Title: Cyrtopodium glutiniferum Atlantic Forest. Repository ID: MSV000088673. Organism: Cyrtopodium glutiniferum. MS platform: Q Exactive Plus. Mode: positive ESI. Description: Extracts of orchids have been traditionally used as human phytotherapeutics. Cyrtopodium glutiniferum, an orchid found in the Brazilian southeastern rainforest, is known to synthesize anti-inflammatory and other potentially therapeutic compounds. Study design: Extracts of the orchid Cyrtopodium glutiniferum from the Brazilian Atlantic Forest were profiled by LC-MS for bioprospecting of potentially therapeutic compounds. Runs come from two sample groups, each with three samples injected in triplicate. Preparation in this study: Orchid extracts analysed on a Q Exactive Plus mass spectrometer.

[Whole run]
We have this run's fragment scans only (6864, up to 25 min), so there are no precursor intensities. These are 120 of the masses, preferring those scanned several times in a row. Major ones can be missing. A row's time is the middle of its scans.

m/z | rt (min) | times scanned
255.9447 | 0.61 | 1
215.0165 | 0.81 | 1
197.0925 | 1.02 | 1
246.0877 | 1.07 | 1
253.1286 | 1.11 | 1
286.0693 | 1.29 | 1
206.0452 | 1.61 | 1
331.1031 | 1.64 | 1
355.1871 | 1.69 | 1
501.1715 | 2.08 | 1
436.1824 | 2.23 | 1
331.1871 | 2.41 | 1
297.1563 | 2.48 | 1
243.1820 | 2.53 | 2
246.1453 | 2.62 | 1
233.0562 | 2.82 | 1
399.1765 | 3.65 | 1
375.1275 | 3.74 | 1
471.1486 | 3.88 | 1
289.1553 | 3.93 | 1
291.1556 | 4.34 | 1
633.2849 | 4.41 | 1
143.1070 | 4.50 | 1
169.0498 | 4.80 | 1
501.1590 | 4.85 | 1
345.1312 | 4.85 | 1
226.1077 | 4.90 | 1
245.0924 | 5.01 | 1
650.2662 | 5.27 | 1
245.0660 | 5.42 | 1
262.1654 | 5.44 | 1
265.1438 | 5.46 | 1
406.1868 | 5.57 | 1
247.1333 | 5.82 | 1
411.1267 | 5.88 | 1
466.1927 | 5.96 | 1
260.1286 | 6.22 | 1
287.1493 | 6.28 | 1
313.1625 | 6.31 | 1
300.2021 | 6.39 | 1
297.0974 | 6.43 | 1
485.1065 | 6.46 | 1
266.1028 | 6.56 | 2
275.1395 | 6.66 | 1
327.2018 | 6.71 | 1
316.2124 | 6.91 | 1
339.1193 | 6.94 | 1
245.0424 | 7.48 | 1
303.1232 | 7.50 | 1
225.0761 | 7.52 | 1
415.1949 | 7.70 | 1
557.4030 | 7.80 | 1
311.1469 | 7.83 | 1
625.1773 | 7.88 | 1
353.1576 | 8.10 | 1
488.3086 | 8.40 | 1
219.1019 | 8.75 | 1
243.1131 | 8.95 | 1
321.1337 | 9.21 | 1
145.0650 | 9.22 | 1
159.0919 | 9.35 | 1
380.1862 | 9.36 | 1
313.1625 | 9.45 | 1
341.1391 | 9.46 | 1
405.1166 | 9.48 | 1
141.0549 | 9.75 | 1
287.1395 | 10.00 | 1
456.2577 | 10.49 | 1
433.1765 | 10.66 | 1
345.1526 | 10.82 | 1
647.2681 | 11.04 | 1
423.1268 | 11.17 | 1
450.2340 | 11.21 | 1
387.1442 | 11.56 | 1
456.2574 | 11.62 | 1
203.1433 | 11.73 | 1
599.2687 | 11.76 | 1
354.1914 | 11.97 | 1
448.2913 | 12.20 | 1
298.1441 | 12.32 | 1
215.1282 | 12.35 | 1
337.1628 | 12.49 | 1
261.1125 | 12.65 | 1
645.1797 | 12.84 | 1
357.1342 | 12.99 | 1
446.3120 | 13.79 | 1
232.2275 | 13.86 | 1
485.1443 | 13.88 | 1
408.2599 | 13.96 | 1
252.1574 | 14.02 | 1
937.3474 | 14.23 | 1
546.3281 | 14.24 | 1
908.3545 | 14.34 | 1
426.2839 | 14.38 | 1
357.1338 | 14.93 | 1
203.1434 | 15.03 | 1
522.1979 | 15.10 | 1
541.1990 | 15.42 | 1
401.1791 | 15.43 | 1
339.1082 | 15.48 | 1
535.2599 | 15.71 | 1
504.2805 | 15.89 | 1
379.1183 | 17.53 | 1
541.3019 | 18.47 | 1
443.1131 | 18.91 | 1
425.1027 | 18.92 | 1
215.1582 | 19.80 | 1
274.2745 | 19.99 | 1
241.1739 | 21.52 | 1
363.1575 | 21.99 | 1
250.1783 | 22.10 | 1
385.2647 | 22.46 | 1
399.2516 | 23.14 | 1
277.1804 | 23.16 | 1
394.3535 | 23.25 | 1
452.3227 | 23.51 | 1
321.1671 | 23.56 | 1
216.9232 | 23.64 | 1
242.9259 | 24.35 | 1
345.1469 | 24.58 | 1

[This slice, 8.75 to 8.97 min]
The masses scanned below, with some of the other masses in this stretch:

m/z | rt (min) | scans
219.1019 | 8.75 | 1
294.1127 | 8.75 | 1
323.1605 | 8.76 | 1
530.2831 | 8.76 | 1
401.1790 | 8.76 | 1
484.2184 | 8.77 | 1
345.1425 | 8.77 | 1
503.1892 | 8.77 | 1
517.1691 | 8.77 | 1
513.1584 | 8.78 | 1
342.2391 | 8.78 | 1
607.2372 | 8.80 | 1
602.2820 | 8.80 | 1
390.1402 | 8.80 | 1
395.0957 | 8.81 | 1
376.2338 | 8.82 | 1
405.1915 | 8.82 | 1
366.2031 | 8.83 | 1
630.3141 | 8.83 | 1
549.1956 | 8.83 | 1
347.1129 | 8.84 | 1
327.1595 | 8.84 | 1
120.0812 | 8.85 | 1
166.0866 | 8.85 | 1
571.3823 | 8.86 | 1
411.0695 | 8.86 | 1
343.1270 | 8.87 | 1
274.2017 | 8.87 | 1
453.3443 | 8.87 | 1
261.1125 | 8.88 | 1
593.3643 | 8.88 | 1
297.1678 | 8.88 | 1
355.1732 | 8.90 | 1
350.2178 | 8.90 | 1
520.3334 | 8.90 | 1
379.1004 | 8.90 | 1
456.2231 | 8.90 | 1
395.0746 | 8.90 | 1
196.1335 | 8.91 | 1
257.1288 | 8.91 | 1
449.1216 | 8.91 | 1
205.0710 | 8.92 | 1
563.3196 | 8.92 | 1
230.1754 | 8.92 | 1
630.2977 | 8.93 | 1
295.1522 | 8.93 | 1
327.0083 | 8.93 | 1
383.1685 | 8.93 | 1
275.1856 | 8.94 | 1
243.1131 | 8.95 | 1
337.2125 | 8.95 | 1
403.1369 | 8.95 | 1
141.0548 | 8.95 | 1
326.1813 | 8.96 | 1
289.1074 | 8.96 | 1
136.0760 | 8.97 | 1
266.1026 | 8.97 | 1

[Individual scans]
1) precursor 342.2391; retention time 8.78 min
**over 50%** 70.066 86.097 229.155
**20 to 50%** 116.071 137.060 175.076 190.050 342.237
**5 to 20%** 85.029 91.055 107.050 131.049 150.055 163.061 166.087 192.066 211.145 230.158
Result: Ion C17H32N3O4+, likely [M+H]+ of C17H31N3O4; structure open. Estimated probability 0.99.
Peaks:
70.066 = C4H8N+
85.029 = C4H5O2+
86.097 = C5H12N+
91.055 = C7H7+
107.050 = C7H7O+
116.071 = C5H10NO2+
131.049 = C9H7O+
137.060 = C8H9O2+
150.055 = C8H8NO2+
166.087 = C9H12NO2+
175.076 = C11H11O2+
211.145 = C11H19N2O2+
229.155 = C11H21N2O3+
342.237 = C17H32N3O4+ (precursor)

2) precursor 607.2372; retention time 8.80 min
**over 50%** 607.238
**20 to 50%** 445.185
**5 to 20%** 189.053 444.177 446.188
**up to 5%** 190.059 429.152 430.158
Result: Ion C28H40NaO13+, likely [M+Na]+ of C28H40O13; structure open. Estimated probability 0.97. Class: Lignan glycosides.
Peaks:
189.053 = C9H10NaO3+
444.177 = C22H29NaO8+•
445.185 = C22H30NaO8+
607.238 = C28H40NaO13+ (precursor)
Possible structures for C28H40O13 [M+Na]+ (probability):
COc1cc(CC(CO)C(CO)Cc2cc(OC)c(OC3OC(CO)C(O)C(O)C3O)c(OC)c2)cc(OC)c1O (45%)
COCC(Cc1cc(OC)c(O)c(OC)c1)C(COC1OC(CO)C(O)C(O)C1O)Cc1cc(O)c(O)c(OC)c1 (4%)
COc1cc(CC(CO)C(COC2OC(CO)C(O)C(O)C2O)Cc2cc(OC)c(O)c(OC)c2)cc(OC)c1O (3%)
not listed (48%)

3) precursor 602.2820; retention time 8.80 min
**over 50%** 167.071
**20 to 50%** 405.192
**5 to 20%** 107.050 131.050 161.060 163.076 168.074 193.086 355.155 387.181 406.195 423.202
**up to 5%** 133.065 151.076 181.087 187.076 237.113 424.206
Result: Comes out with scan 2, and together they fit one molecule, C28H40O13, as [M+Na]+ there and [M+NH4]+ here. [M+NH4]+ of C28H40O13; a weak lead is COc1cc(CC(CO)C(COC2OC(CO)C(O)C(O)C2O)Cc2cc(OC)c(O)c(OC)c2)cc(OC)c1O or something close to it. Estimated probability 0.51. Class: Lignan glycosides.
Peaks:
107.050 = C7H7O+
131.050 = C9H7O+
161.060 = C10H9O2+
163.076 = C10H11O2+
167.071 = C9H11O3+
181.087 = C10H13O3+
193.086 = C11H13O3+
405.192 = C22H29O7+
423.202 = C22H31O8+
Possible structures for C28H40O13 [M+NH4]+ (probability):
COc1cc(CC(CO)C(COC2OC(CO)C(O)C(O)C2O)Cc2cc(OC)c(O)c(OC)c2)cc(OC)c1O (23%)
COCC(Cc1cc(OC)c(O)c(OC)c1)C(COC1OC(CO)C(O)C(O)C1O)Cc1cc(O)c(O)c(OC)c1 (4%)
COc1cc(CC(CO)C(CO)Cc2cc(OC)c(OC3OC(CO)C(O)C(O)C3O)c(OC)c2)cc(OC)c1O (3%)
not listed (70%)

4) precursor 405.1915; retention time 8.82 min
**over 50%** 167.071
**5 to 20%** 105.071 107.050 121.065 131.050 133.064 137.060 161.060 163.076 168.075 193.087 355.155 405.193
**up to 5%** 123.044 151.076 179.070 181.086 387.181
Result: Ion formula C22H29O7+; adduct and structure open. Estimated probability 1.00.
Peaks:
105.071 = C8H9+
107.050 = C7H7O+
121.065 = C8H9O+
123.044 = C7H7O2+
131.050 = C9H7O+
137.060 = C8H9O2+
161.060 = C10H9O2+
163.076 = C10H11O2+
167.071 = C9H11O3+
193.087 = C11H13O3+
355.155 = C21H23O5+
405.193 = C22H29O7+ (precursor)

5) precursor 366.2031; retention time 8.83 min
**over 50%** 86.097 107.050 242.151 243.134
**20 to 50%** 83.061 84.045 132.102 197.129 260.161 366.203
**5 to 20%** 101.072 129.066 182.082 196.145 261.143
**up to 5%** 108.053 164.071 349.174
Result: Ion C18H28N3O5+, likely [M+H]+ of C18H27N3O5; structure open. Estimated probability 0.99. Class: Carboxylic acids and derivatives.
Peaks:
83.061 = C4H7N2+
84.045 = C4H6NO+
86.097 = C5H12N+
101.072 = C4H9N2O+
107.050 = C7H7O+
129.066 = C5H9N2O2+
132.102 = C6H14NO2+
164.071 = C9H10NO2+
182.082 = C9H12NO3+
196.145 = C10H18N3O+
197.129 = C10H17N2O2+
242.151 = C11H20N3O3+
260.161 = C11H22N3O4+
366.203 = C18H28N3O5+ (precursor)

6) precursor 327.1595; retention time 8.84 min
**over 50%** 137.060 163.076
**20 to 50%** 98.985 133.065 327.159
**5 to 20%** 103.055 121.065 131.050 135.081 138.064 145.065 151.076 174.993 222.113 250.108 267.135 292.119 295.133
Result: Ion formula C20H23O4+; adduct and structure open. Estimated probability 0.99.
Peaks:
103.055 = C8H7+
121.065 = C8H9O+
131.050 = C9H7O+
133.065 = C9H9O+
135.081 = C9H11O+
137.060 = C8H9O2+
145.065 = C10H9O+
151.076 = C9H11O2+
163.076 = C10H11O2+
295.133 = C19H19O3+
327.159 = C20H23O4+ (precursor)
Possible structures for C20H26O6 [M+H-2H2O]+ (probability):
Secoisolariciresinol, COc1cc(CC(CO)C(CO)Cc2ccc(O)c(OC)c2)ccc1O (20%)
not listed (80%)

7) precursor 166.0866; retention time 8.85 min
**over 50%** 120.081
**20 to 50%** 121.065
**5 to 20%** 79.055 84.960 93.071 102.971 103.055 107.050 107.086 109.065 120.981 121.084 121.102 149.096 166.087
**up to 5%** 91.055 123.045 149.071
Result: Ion C9H12NO2+, likely [M+H]+ of C9H11NO2; structure open. Estimated probability 0.89.
Peaks:
79.055 = C6H7+
93.071 = C7H9+
103.055 = C8H7+
107.050 = C7H7O+
107.086 = C8H11+
109.065 = C7H9O+
120.081 = C8H10N+
121.065 = C8H9O+
123.045 = C7H7O2+
166.087 = C9H12NO2+ (precursor)
Possible structures for C9H11NO2 [M+H]+ (probability):
Phenylalanine, NC(Cc1ccccc1)C(=O)O (21%)
not listed (79%)

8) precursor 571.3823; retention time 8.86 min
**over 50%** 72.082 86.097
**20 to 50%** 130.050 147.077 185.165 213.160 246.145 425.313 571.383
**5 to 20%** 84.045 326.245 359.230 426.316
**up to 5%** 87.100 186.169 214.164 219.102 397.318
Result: Ion C27H51N6O7+, likely [M+H]+ of C27H50N6O7; structure open. Estimated probability 0.99. Class: Carboxylic acids and derivatives.
Peaks:
72.082 = C4H10N+
84.045 = C4H6NO+
86.097 = C5H12N+
130.050 = C5H8NO3+
147.077 = C5H11N2O3+
185.165 = C10H21N2O+
213.160 = C11H21N2O2+
246.145 = C10H20N3O4+
326.245 = C15H30N6O2+•
397.318 = C21H41N4O3+
425.313 = C22H41N4O4+
571.383 = C27H51N6O7+ (precursor)

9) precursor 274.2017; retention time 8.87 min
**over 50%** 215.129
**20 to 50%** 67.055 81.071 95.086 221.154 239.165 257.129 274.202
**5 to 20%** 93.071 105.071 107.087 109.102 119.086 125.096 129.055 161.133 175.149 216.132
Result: Ion C14H28NO4+, likely [M+NH4]+ of C14H24O4; structure open. Estimated probability 0.85.
Peaks:
67.055 = C5H7+
81.071 = C6H9+
93.071 = C7H9+
95.086 = C7H11+
105.071 = C8H9+
107.087 = C8H11+
109.102 = C8H13+
119.086 = C9H11+
125.096 = C8H13O+
129.055 = C6H9O3+
161.133 = C12H17+
175.149 = C13H19+
215.129 = C11H19O4+
221.154 = C14H21O2+
239.165 = C14H23O3+
274.202 = C14H28NO4+ (precursor)

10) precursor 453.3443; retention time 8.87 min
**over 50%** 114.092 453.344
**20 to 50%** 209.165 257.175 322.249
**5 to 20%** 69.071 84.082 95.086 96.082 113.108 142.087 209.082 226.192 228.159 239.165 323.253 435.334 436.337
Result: Ion formula C24H45N4O4+; adduct and structure open. Estimated probability 0.99. Class: Lactams.
Peaks:
69.071 = C5H9+
84.082 = C5H10N+
95.086 = C7H11+
96.082 = C6H10N+
113.108 = C6H13N2+
114.092 = C6H12NO+
142.087 = C7H12NO2+
209.082 = C11H13O4+
209.165 = C12H21N2O+
226.192 = C12H24N3O+
239.165 = C14H23O3+
435.334 = C24H43N4O3+
453.344 = C24H45N4O4+ (precursor)

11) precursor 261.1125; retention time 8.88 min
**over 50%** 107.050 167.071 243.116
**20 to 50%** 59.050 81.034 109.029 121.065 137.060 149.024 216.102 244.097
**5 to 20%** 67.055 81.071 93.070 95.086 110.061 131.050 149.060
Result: Ion C15H17O4+, likely [M+H]+ of C15H16O4; structure open. Estimated probability 0.93.
Peaks:
59.050 = C3H7O+
67.055 = C5H7+
81.034 = C5H5O+
81.071 = C6H9+
93.070 = C7H9+
95.086 = C7H11+
107.050 = C7H7O+
109.029 = C6H5O2+
121.065 = C8H9O+
131.050 = C9H7O+
137.060 = C8H9O2+
149.024 = C8H5O3+
149.060 = C9H9O2+
167.071 = C9H11O3+

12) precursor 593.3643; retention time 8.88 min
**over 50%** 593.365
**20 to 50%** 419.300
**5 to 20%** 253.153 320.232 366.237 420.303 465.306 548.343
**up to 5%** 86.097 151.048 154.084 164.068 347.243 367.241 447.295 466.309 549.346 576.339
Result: Comes out with scan 8, and together they fit one molecule, C27H50N6O7, as [M+H]+ there and [M+Na]+ here. The ion is then C27H50N6NaO7+.
Peaks:
86.097 = C5H12N+
151.048 = C5H8N2NaO2+
164.068 = C7H11NNaO2+
366.237 = C14H32N5O6+
447.295 = C19H39N6O6+
548.343 = C26H47N5NaO6+
576.339 = C27H47N5NaO7+
593.365 = C27H50N6NaO7+ (precursor)

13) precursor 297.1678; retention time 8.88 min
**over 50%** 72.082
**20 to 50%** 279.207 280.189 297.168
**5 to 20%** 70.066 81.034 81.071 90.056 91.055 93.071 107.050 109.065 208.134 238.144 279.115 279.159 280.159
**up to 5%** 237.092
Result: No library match. No formula scored well. Low-mass fragments fit 93.071 C7H9+, 91.055 C7H7+, 90.056 C3H8NO2+, 81.071 C6H9+, 72.082 C4H10N+, 70.066 C4H8N+.

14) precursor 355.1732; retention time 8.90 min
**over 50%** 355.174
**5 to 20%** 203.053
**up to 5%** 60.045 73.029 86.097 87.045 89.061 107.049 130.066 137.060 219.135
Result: Ion C16H28NaO7+, likely [M+Na]+ of C16H28O7; structure open. Estimated probability 0.93.
Peaks:
73.029 = C3H5O2+
87.045 = C4H7O2+
89.061 = C4H9O2+
107.049 = C7H7O+
137.060 = C8H9O2+
203.053 = C6H12NaO6+
355.174 = C16H28NaO7+ (precursor)
Possible structures for C16H28O7 [M+Na]+ (probability):
p-Menth-1-ene-4,6-diol 4-glucoside, CC1=CCC(OC2OC(CO)C(O)C(O)C2O)(C(C)C)CC1O (5%)
7-Hydroxyterpineol 8-glucoside, CC(C)(OC1OC(CO)C(O)C(O)C1O)C1CC=C(CO)CC1 (5%)
not listed (90%)

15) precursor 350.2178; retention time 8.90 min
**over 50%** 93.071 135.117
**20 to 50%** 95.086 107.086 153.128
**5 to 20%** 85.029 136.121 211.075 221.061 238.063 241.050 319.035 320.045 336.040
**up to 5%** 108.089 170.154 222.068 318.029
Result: Elutes with scan 14, and the two masses fit one molecule, C16H28O7, as [M+Na]+ there and [M+NH4]+ here. The ion is then C16H32NO7+.
Peaks:
85.029 = C4H5O2+
93.071 = C7H9+
95.086 = C7H11+
107.086 = C8H11+
135.117 = C10H15+
153.128 = C10H17O+

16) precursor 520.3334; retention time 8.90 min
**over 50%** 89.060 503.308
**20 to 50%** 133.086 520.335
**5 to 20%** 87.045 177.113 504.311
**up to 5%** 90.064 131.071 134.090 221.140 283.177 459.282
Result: Formula C22H46O12, ion [M+NH4]+. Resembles undecaethylene glycol (OCCOCCOCCOCCOCCOCCOCCOCCOCCOCCOCCO) but not peak for peak; possibly an isomer. Compound class: Organic oxygen compounds / Organooxygen compounds.
Peaks:
87.045 = C4H7O2+
89.060 = C4H9O2+
131.071 = C6H11O3+
133.086 = C6H13O3+
177.113 = C8H17O4+
221.140 = C10H21O5+
503.308 = C22H47O12+
520.335 = C22H50NO12+ (precursor)

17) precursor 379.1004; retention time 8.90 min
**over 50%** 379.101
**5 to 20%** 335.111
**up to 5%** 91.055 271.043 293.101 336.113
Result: [M+Na]+ of C16H20O9; a weak lead is O=C(O)CC(=O)OCC1OC(OCc2ccccc2)C(O)C(O)C1O or something close to it. Estimated probability 0.66.
Peaks:
91.055 = C7H7+
293.101 = C13H18NaO6+
335.111 = C15H20NaO7+
379.101 = C16H20NaO9+ (precursor)

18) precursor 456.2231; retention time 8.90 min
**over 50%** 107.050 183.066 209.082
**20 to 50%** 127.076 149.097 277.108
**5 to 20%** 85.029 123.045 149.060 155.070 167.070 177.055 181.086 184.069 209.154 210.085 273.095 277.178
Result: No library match. No formula scored well. Low-mass fragments fit 149.097 C10H13O+, 127.076 C7H11O2+, 123.045 C7H7O2+, 107.050 C7H7O+, 85.029 C4H5O2+.

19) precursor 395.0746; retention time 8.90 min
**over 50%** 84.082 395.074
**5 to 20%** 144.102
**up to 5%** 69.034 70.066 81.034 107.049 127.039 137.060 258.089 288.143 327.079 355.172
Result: Elutes with scan 17, and together they fit one molecule, C16H20O9, as [M+Na]+ there and [M+K]+ here. Going by this scan only: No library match. No formula scored well. Low-mass fragments fit 144.102 C7H14NO2+, 107.049 C7H7O+, 84.082 C5H10N+, 81.034 C5H5O+, 70.066 C4H8N+, 69.034 C4H5O+.

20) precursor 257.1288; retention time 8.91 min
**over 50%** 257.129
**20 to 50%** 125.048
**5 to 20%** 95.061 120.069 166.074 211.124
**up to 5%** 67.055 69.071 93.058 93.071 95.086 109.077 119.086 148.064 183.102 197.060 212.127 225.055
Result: Ion formula C15H17N2O2+; adduct and structure open. Estimated probability 0.95.
Peaks:
67.055 = C5H7+
69.071 = C5H9+
93.071 = C7H9+
95.061 = C5H7N2+
95.086 = C7H11+
109.077 = C6H9N2+
119.086 = C9H11+
120.069 = C7H8N2+•
125.048 = C6H7NO2+•
148.064 = C8H8N2O+•
166.074 = C8H10N2O2+•
197.060 = C13H9O2+
211.124 = C14H15N2+
257.129 = C15H17N2O2+ (precursor)

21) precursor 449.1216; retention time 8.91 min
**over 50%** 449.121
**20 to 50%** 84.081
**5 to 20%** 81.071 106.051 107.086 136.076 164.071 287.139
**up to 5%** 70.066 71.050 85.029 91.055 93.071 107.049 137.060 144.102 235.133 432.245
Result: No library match. No formula scored well. Low-mass fragments fit 136.076 C8H10NO+, 107.086 C8H11+, 107.049 C7H7O+, 106.051 C3H8NO3+, 93.071 C7H9+, 91.055 C7H7+, 85.029 C4H5O2+, 84.081 C5H10N+, 81.071 C6H9+, 71.050 C4H7O+, 70.066 C4H8N+.

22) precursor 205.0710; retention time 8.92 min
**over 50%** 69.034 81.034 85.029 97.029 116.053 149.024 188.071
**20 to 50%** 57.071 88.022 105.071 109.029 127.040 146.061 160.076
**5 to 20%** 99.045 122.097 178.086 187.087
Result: Ion formula C8H13O6+; adduct and structure open.

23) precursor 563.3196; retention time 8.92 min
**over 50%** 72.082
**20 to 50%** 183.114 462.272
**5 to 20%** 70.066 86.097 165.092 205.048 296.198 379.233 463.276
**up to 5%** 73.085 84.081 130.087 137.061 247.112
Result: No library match. No formula scored well. Low-mass fragments fit 86.097 C5H12N+, 72.082 C4H10N+, 70.066 C4H8N+.

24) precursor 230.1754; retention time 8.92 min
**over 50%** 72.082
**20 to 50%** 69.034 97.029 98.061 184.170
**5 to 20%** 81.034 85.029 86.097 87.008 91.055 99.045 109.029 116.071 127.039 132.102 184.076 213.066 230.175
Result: Ion C12H24NO3+, likely [M+H]+ of C12H23NO3; structure open. Estimated probability 0.97. Class: Carboxylic acids and derivatives.
Peaks:
69.034 = C4H5O+
72.082 = C4H10N+
81.034 = C5H5O+
85.029 = C4H5O2+
86.097 = C5H12N+
87.008 = C3H3O3+
91.055 = C7H7+
97.029 = C5H5O2+
98.061 = C5H8NO+
99.045 = C5H7O2+
109.029 = C6H5O2+
116.071 = C5H10NO2+
132.102 = C6H14NO2+
184.170 = C11H22NO+
230.175 = C12H24NO3+ (precursor)

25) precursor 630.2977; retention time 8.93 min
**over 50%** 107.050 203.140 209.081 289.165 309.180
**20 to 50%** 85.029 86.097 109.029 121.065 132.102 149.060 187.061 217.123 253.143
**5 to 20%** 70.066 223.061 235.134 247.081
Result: Ion formula C26H48NO16+; adduct and structure open. Estimated probability 0.94.
Peaks:
85.029 = C4H5O2+
107.050 = C7H7O+
109.029 = C6H5O2+
121.065 = C8H9O+
149.060 = C9H9O2+
187.061 = C8H11O5+
217.123 = C14H17O2+
223.061 = C11H11O5+
235.134 = C14H19O3+
289.165 = C14H25O6+

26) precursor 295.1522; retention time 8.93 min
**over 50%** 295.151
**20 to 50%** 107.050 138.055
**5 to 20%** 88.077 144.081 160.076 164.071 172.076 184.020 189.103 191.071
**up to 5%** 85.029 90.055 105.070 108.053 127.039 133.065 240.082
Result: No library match. No formula scored well. Low-mass fragments fit 144.081 C10H10N+, 127.039 C6H7O3+, 105.070 C8H9+, 90.055 C3H8NO2+, 88.077 C4H10NO+, 85.029 C4H5O2+.

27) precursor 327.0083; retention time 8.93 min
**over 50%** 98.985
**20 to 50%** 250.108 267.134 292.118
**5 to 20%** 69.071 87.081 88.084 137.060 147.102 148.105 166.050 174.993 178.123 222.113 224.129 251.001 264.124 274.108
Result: Ion C9H19Cl3O4P+, likely [M+H]+ of C9H18Cl3O4P; structure open.

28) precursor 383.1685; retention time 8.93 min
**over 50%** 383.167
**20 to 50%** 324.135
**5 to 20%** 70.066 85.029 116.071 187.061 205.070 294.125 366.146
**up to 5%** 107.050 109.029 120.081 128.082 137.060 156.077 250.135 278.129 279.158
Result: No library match. No formula scored well. Low-mass fragments fit 120.081 C8H10N+, 116.071 C5H10NO2+, 109.029 C6H5O2+, 107.050 C7H7O+, 85.029 C4H5O2+, 70.066 C4H8N+.

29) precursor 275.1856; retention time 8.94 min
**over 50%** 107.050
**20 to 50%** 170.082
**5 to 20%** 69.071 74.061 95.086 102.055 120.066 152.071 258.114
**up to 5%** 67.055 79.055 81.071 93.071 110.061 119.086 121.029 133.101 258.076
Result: Ion formula probably C14H27O5+. Estimated probability 0.65.
Peaks:
69.071 = C5H9+
93.071 = C7H9+
95.086 = C7H11+
107.050 = C7H7O+
119.086 = C9H11+
121.029 = C7H5O2+

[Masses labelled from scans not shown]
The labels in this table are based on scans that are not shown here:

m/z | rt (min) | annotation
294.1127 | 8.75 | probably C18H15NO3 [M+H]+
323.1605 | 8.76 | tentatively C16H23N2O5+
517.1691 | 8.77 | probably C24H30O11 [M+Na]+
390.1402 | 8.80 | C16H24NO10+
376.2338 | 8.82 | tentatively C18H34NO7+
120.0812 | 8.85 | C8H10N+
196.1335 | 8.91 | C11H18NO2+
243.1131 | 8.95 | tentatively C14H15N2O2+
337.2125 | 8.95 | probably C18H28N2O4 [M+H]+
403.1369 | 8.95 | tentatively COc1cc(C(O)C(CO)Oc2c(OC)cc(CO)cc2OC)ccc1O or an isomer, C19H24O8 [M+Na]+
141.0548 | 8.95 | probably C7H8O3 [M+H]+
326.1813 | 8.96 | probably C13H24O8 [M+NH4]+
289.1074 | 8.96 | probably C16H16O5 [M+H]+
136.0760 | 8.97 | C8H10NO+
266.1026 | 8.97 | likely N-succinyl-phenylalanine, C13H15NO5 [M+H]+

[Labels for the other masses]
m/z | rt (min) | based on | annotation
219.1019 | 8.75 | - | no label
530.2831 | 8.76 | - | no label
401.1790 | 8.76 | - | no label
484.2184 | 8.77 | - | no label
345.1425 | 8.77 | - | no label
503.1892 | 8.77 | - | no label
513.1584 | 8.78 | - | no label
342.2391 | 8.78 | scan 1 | probably C17H31N3O4 [M+H]+
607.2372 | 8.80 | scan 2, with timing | probably [M+Na]+ of the molecule that gives 602.2820 (C28H40O13)
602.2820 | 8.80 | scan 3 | tentatively COc1cc(CC(CO)C(COC2OC(CO)C(O)C(O)C2O)Cc2cc(OC)c(O)c(OC)c2)cc(OC)c1O or an isomer, C28H40O13 [M+NH4]+
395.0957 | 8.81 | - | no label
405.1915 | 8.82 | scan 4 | C22H29O7+
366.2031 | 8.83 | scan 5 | probably C18H27N3O5 [M+H]+
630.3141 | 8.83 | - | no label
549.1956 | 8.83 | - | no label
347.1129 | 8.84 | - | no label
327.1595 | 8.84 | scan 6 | C20H23O4+
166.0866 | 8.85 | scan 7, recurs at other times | probably C9H11NO2 [M+H]+ (perhaps background, or a peak's tail)
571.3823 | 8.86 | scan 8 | probably C27H50N6O7 [M+H]+
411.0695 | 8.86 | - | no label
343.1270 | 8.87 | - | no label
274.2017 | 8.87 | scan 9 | probably C14H24O4 [M+NH4]+
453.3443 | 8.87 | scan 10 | C24H45N4O4+
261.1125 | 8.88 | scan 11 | probably C15H16O4 [M+H]+
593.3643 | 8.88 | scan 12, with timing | probably [M+Na]+ of the molecule that gives 571.3823 (C27H50N6O7)
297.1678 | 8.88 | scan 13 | no label
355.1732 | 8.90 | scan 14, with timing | probably [M+Na]+ of the molecule that gives 350.2178 (C16H28O7)
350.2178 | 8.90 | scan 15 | probably C16H28O7 [M+NH4]+
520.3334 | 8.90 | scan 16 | tentatively undecaethylene glycol or an isomer, C22H46O12 [M+NH4]+, usually a lab contaminant
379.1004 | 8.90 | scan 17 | tentatively O=C(O)CC(=O)OCC1OC(OCc2ccccc2)C(O)C(O)C1O or an isomer, C16H20O9 [M+Na]+
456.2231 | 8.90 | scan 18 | no label
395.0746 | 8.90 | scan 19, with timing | probably [M+K]+ of the molecule that gives 379.1004 (tentatively O=C(O)CC(=O)OCC1OC(OCc2ccccc2)C(O)C(O)C1O or an isomer)
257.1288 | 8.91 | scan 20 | C15H17N2O2+
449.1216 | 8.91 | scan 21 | no label
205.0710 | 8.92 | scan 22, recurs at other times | probably C8H13O6+ (perhaps background, or a peak's tail)
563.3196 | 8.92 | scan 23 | no label
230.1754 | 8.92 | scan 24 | probably C12H23NO3 [M+H]+
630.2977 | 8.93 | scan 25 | C26H48NO16+
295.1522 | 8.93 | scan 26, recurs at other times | no label (perhaps background, or a peak's tail)
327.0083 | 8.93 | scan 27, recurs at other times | probably C9H18Cl3O4P [M+H]+ (perhaps background, or a peak's tail)
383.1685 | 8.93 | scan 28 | no label
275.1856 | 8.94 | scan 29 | tentatively C14H27O5+

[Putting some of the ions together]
- At 8.80 min, 2 masses probably come from one molecule, tentatively COc1cc(CC(CO)C(COC2OC(CO)C(O)C(O)C2O)Cc2cc(OC)c(O)c(OC)c2)cc(OC)c1O or an isomer (C28H40O13): 602.2820 [M+NH4]+ and 607.2372 [M+Na]+.
- At 8.86 min, 2 masses probably come from one molecule, C27H50N6O7: 571.3823 [M+H]+ and 593.3643 [M+Na]+.
- At 8.90 min, 2 masses probably come from one molecule, C16H28O7: 350.2178 [M+NH4]+ and 355.1732 [M+Na]+.
- At 8.90 min, 2 masses probably come from one molecule, tentatively O=C(O)CC(=O)OCC1OC(OCc2ccccc2)C(O)C(O)C1O or an isomer (C16H20O9): 379.1004 [M+Na]+ and 395.0746 [M+K]+.